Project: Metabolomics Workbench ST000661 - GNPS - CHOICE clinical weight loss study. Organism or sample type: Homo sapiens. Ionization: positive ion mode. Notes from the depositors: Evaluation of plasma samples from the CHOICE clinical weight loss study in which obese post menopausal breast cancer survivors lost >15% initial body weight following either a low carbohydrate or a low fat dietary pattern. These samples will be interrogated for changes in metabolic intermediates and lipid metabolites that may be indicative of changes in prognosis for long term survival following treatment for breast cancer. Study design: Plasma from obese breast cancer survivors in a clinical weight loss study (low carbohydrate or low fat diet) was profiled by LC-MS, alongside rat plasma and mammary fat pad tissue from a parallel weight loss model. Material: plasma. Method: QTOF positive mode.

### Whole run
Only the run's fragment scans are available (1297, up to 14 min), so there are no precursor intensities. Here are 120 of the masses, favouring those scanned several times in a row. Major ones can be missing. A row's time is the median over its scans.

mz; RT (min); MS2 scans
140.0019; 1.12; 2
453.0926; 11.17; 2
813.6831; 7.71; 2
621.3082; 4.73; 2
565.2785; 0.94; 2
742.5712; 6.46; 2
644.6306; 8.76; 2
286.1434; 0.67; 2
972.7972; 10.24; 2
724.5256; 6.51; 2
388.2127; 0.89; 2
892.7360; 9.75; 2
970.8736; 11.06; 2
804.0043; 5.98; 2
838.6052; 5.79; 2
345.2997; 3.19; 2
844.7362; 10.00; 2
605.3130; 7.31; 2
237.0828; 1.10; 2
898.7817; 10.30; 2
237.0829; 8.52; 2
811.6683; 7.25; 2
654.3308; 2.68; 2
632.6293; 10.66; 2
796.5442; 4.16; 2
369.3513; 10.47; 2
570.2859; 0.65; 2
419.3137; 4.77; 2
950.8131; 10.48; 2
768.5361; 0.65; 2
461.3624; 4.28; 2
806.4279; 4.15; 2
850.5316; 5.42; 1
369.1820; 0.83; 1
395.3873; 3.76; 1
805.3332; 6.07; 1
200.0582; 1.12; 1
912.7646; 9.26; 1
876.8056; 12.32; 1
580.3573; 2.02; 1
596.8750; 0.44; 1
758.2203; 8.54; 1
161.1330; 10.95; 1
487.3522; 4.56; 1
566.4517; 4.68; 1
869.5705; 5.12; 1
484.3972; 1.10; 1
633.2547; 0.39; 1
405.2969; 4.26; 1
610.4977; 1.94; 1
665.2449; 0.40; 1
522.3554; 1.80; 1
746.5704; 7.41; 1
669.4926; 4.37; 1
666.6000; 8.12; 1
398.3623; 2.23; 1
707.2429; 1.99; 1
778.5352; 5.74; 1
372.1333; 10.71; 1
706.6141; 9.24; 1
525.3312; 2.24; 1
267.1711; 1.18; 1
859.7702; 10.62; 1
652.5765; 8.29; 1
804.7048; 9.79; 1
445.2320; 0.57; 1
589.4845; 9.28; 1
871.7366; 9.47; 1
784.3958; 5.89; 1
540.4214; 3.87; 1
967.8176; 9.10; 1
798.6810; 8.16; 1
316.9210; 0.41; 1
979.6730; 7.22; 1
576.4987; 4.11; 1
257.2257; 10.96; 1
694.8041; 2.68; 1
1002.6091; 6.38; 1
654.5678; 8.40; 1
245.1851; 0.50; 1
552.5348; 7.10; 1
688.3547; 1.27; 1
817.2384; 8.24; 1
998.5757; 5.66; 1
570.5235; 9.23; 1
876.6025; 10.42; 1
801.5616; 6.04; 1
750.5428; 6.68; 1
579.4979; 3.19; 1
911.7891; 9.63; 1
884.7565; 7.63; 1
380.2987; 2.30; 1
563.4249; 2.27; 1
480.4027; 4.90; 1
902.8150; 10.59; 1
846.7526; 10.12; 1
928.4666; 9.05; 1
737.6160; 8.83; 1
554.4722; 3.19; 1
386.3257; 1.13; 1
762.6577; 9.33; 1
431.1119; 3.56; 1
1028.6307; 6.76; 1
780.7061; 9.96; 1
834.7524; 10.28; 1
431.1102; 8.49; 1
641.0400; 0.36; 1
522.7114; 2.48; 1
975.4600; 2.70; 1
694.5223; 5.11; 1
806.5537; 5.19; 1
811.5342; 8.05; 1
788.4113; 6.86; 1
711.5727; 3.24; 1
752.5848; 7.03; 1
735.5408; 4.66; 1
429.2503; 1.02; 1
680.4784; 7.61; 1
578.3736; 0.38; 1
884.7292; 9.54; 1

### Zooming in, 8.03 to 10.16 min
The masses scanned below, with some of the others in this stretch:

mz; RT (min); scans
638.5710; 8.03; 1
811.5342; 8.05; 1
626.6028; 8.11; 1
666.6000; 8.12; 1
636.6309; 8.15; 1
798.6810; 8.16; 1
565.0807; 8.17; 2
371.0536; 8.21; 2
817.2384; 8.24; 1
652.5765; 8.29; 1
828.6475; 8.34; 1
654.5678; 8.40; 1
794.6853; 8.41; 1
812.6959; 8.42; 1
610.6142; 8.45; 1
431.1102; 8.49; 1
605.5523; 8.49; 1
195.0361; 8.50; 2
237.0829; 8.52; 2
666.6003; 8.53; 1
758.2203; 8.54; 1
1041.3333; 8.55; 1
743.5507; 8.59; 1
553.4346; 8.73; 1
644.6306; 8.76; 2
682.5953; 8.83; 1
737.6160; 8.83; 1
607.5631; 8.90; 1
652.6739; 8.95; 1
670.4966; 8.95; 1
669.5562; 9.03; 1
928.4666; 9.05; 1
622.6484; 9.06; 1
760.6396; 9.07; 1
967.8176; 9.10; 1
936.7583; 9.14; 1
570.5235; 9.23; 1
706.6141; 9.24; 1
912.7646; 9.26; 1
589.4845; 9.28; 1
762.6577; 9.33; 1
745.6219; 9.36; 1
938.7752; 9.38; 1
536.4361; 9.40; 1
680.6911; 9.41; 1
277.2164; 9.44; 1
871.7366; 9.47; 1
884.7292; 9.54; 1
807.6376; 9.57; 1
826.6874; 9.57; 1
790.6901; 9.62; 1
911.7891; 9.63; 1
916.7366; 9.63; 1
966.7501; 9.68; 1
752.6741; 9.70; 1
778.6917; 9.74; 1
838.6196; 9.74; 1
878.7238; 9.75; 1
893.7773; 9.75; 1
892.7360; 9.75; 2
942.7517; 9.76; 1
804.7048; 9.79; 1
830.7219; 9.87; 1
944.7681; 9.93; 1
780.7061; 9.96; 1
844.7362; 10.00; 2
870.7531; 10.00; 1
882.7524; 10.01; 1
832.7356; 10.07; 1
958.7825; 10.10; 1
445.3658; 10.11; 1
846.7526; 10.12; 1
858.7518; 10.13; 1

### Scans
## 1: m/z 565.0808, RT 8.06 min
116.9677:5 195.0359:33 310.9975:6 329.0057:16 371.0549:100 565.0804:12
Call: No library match. Ranked ion formulas (unconfirmed): C27H22N2O8PS+, score 0.10.

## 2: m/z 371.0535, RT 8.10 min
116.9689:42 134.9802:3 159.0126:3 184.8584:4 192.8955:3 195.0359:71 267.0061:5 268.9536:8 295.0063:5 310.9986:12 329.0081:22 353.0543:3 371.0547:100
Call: Likely metal adduct ion.

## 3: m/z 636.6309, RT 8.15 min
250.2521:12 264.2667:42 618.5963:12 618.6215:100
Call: A weak lead: Cer 41:1;O2, C41H81NO3, [M+H]+.
Fragment ions: 250.2521: C17H32N+; 618.6215: C41H80NO2+ (H2O lost)

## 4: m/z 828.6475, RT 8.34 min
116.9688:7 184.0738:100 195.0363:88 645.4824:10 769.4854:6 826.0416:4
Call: Level 4: C47H91NO8P+.
Fragment ions: 184.0738: C5H15NO4P+

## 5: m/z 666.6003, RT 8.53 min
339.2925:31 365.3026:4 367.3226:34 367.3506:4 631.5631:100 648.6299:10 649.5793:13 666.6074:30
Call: The ion is best explained as C41H80NO5+.
Fragment ions: 339.2925: C24H37N+•; 367.3226: C23H43O3+; 649.5793: C41H77O5+ (NH3 lost); 666.6074: C41H80NO5+ precursor

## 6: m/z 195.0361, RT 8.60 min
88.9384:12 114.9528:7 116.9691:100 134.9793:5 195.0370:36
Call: Likely inorganic or metal-containing ion.

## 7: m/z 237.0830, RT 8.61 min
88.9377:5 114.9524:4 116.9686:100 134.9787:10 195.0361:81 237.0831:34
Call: Likely inorganic or metal-containing ion.

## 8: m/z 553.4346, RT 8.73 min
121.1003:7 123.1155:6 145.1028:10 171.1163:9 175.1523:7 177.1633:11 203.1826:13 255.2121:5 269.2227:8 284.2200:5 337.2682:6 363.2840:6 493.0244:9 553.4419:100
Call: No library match. Formula: undetermined.

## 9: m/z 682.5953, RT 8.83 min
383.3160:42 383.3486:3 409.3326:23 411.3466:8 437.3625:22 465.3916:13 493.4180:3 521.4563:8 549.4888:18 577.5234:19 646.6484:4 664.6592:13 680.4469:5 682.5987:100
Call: Ion formula C41H80NO6+; adduct and structure open. Likely class: Glycerolipids.
Fragment ions: 383.3160: C23H43O4+; 409.3326: C25H45O4+; 411.3466: C25H47O4+; 437.3625: C27H49O4+; 521.4563: C33H61O4+; 549.4888: C35H65O4+; 682.5987: C41H80NO6+ precursor

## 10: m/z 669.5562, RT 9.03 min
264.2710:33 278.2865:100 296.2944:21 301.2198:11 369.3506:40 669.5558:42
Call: Tentative composition C45H74NaO2+. A better scan would help confirm this.

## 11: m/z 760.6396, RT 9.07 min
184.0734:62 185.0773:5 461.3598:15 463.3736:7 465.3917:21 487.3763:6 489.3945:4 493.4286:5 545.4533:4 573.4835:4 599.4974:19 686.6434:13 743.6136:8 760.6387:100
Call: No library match. Formula: undetermined. Precursor loses NH3 to 743.6136, C2H2O3 to 686.6434.

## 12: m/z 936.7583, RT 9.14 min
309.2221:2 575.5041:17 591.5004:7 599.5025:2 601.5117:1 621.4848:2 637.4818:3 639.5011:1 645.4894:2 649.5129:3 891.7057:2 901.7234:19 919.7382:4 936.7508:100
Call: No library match. Formula: undetermined. Precursor loses NH3 to 919.7382, H2O + NH3 to 901.7234.

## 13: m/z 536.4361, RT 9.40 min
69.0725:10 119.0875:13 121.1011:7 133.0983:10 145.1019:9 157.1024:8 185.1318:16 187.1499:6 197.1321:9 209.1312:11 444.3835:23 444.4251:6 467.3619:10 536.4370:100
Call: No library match. Formula: undetermined. Low-mass fragments fit 157.1024 C12H13+, 145.1019 C11H13+, 121.1011 C9H13+.

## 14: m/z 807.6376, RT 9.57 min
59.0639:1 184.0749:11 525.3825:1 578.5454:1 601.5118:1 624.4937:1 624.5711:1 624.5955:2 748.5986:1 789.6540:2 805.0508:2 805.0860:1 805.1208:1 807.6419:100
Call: Tentative composition C47H88N2O6P+.
Fragment ions: 184.0749: C5H15NO4P+; 525.3825: C29H54N2O4P+; 624.5711: C42H74NO2+; 748.5986: C45H83NO5P+ (C2H5NO lost); 807.6419: C47H88N2O6P+ precursor

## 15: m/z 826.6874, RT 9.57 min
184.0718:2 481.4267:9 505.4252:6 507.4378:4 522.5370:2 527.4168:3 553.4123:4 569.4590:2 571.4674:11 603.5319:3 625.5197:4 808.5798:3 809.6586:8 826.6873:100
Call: The ion is best explained as C52H92NO6+.
Fragment ions: 481.4267: C30H57O4+; 505.4252: C32H57O4+; 553.4123: C35H55NO4+•; 569.4590: C37H61O4+; 625.5197: C41H69O4+; 826.6873: C52H92NO6+ precursor

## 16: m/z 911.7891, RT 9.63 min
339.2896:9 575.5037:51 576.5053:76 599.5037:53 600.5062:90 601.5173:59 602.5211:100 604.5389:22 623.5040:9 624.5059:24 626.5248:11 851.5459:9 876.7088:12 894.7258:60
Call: Tentative composition C58H104NO6+. The selected precursor is its M+1 isotope peak.

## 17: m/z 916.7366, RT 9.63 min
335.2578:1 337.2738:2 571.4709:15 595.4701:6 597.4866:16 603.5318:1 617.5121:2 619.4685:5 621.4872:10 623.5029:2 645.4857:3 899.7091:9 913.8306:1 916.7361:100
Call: triacylglycerol; TG 56:10; C59H94O6; [M+NH4]+.
Fragment ions: 335.2578: C21H35O3+; 337.2738: C21H37O3+; 571.4709: C37H63O4+; 595.4701: C39H63O4+; 597.4866: C39H65O4+; 617.5121: C39H69O5+; 621.4872: C41H65O4+; 623.5029: C41H67O4+; 645.4857: C43H65O4+; 899.7091: C59H95O6+ (NH3 lost); 916.7361: C59H98NO6+ precursor

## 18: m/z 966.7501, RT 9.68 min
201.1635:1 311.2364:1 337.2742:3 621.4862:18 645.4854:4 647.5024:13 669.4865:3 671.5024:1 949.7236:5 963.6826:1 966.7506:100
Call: Ion formula C63H100NO6+; adduct and structure open. Likely class: Glycerolipids.
Fragment ions: 201.1635: C15H21+; 311.2364: C22H31O+; 337.2742: C21H37O3+; 621.4862: C41H65O4+; 645.4854: C43H65O4+; 647.5024: C43H67O4+; 669.4865: C45H65O4+; 671.5024: C45H67O4+; 966.7506: C63H100NO6+ precursor

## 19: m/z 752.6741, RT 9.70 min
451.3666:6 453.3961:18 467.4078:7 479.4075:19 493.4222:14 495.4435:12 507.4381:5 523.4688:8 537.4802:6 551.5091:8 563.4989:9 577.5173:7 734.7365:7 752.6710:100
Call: Level 4: C46H90NO6+.
Fragment ions: 451.3666: C27H49NO4+•; 453.3961: C28H53O4+; 467.4078: C29H55O4+; 495.4435: C31H59O4+; 577.5173: C37H69O4+; 752.6710: C46H90NO6+ precursor

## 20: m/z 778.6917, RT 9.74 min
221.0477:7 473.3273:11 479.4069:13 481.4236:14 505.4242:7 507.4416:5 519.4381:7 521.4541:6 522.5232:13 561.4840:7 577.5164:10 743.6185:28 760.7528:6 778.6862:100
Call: Level 4: C48H92NO6+.
Fragment ions: 481.4236: C30H57O4+; 505.4242: C32H57O4+; 507.4416: C32H59O4+; 522.5232: C34H68NO2+; 778.6862: C48H92NO6+ precursor

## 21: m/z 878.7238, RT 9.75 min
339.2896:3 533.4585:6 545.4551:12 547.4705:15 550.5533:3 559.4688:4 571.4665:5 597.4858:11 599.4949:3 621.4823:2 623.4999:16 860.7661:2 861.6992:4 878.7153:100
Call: [M+NH4]+ of TG 53:8, C56H92O6 (rule-based lipid annotation).
Fragment ions: 339.2896: C21H39O3+; 533.4585: C34H61O4+; 545.4551: C35H61O4+; 547.4705: C35H63O4+; 597.4858: C39H65O4+; 599.4949: C38H65NO4+•; 861.6992: C56H93O6+ (NH3 lost); 878.7153: C56H96NO6+ precursor

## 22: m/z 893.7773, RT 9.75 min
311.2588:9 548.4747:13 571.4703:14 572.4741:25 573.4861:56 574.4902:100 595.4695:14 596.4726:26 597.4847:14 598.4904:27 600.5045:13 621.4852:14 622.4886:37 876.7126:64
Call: Tentative composition C55H105O8+. This ion alone may not settle the call.

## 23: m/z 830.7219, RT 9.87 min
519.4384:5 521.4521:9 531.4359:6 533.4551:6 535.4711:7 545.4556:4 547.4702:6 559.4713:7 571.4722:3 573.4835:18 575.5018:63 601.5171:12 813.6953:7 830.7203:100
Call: Likely formula C52H92O6 ([M+NH4]+, ion C52H96NO6+). Likely class: Glycerolipids.
Fragment ions: 533.4551: C34H61O4+; 535.4711: C34H63O4+; 545.4556: C35H61O4+; 547.4702: C35H63O4+; 559.4713: C36H63O4+; 571.4722: C37H63O4+; 575.5018: C37H67O4+; 601.5171: C39H69O4+; 813.6953: C52H93O6+ (NH3 lost); 830.7203: C52H96NO6+ precursor

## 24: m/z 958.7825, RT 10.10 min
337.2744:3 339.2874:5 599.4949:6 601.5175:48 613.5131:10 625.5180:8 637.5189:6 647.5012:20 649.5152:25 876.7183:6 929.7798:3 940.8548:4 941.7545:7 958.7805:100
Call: [M+NH4]+ of TG 59:10, C62H100O6 (rule-based lipid annotation).
Fragment ions: 337.2744: C21H37O3+; 599.4949: C38H65NO4+•; 601.5175: C39H69O4+; 625.5180: C41H69O4+; 637.5189: C42H69O4+; 647.5012: C43H67O4+; 876.7183: C57H96O6+•; 958.7805: C62H104NO6+ precursor

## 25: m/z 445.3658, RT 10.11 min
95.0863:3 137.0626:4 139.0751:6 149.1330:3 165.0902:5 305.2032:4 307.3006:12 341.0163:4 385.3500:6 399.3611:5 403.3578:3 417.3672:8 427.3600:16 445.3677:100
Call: Ion formula C29H49O3+; adduct and structure open.
Fragment ions: 95.0863: C7H11+; 139.0751: C8H11O2+; 149.1330: C11H17+; 307.3006: C21H39O+; 399.3611: C28H47O+ (CH2O2 lost); 403.3578: C27H47O2+ (C2H2O lost); 427.3600: C29H47O2+ (H2O lost); 445.3677: C29H49O3+ precursor

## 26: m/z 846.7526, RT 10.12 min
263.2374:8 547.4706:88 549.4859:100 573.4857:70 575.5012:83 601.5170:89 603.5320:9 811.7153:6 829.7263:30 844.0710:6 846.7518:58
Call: [M+NH4]+ of TG 50:3, C53H96O6 (rule-based lipid annotation).
Fragment ions: 263.2374: C18H31O+; 547.4706: C35H63O4+; 549.4859: C35H65O4+; 573.4857: C37H65O4+; 575.5012: C37H67O4+; 601.5170: C39H69O4+; 811.7153: C53H95O5+ (H2O + NH3 lost); 829.7263: C53H97O6+ (NH3 lost); 846.7518: C53H100NO6+ precursor

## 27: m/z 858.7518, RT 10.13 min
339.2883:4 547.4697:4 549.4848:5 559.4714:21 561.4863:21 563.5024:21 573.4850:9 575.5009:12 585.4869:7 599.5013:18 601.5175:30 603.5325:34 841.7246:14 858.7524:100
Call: [M+NH4]+ of TG 51:4, C54H96O6 (rule-based lipid annotation).
Fragment ions: 339.2883: C21H39O3+; 559.4714: C36H63O4+; 561.4863: C36H65O4+; 563.5024: C36H67O4+; 585.4869: C38H65O4+; 599.5013: C39H67O4+; 601.5175: C39H69O4+; 603.5325: C39H71O4+; 858.7524: C54H100NO6+ precursor

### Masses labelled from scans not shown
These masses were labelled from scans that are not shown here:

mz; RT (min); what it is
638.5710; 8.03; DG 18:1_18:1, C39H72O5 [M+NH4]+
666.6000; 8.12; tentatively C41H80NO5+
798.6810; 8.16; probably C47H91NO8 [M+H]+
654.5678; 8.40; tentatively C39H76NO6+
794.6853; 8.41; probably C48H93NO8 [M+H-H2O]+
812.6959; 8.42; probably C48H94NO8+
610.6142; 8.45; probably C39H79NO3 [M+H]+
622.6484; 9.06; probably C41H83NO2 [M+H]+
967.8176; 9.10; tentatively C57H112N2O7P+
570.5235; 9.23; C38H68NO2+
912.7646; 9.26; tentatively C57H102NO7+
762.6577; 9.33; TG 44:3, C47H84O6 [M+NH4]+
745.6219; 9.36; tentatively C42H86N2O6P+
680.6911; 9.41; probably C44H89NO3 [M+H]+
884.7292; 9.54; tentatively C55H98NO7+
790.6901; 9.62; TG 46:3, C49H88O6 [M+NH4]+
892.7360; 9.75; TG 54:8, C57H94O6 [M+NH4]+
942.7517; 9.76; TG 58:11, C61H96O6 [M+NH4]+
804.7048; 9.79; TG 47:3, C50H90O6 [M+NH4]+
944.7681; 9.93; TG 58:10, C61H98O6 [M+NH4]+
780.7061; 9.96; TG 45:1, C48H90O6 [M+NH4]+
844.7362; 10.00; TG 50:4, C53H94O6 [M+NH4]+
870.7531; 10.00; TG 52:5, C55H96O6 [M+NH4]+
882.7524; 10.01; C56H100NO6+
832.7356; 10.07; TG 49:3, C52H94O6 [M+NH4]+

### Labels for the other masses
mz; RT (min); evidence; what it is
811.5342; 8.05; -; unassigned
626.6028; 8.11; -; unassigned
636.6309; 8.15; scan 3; tentatively Cer 41:1;O2, C41H81NO3 [M+H]+
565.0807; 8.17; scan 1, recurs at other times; unassigned (perhaps background, or a peak's tail)
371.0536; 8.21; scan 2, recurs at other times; probably a metal adduct ion (perhaps background, or a peak's tail)
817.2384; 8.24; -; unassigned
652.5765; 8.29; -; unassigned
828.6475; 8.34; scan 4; C47H91NO8P+
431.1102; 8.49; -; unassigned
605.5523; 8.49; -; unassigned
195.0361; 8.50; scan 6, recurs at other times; probably an inorganic or metal-containing ion (perhaps background, or a peak's tail)
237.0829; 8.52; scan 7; probably an inorganic or metal-containing ion
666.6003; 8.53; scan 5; C41H80NO5+
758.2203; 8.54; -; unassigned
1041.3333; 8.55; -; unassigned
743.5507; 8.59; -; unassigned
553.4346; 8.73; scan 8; unassigned
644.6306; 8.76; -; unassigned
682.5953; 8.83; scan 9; C41H80NO6+
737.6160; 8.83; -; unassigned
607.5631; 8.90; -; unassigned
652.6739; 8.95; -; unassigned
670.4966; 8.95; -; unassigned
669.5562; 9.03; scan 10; tentatively C45H74NaO2+
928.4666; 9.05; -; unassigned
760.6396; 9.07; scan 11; unassigned
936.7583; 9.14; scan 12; unassigned
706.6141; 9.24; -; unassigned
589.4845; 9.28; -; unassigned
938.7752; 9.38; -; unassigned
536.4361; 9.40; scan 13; unassigned
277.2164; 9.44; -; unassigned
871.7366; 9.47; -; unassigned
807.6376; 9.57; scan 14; tentatively C47H88N2O6P+
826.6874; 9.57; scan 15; C52H92NO6+
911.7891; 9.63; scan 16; perhaps an isotope peak of C58H104NO6+
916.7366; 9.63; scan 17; TG 56:10, C59H94O6 [M+NH4]+
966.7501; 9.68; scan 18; C63H100NO6+
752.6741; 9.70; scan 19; C46H90NO6+
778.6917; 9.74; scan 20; C48H92NO6+
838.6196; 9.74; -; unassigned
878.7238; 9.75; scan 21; TG 53:8, C56H92O6 [M+NH4]+
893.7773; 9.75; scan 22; tentatively C55H105O8+
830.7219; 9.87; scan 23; probably C52H92O6 [M+NH4]+
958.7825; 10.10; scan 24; TG 59:10, C62H100O6 [M+NH4]+
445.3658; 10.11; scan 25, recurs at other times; C29H49O3+ (perhaps background, or a peak's tail)
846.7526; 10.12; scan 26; TG 50:3, C53H96O6 [M+NH4]+
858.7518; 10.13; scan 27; TG 51:4, C54H96O6 [M+NH4]+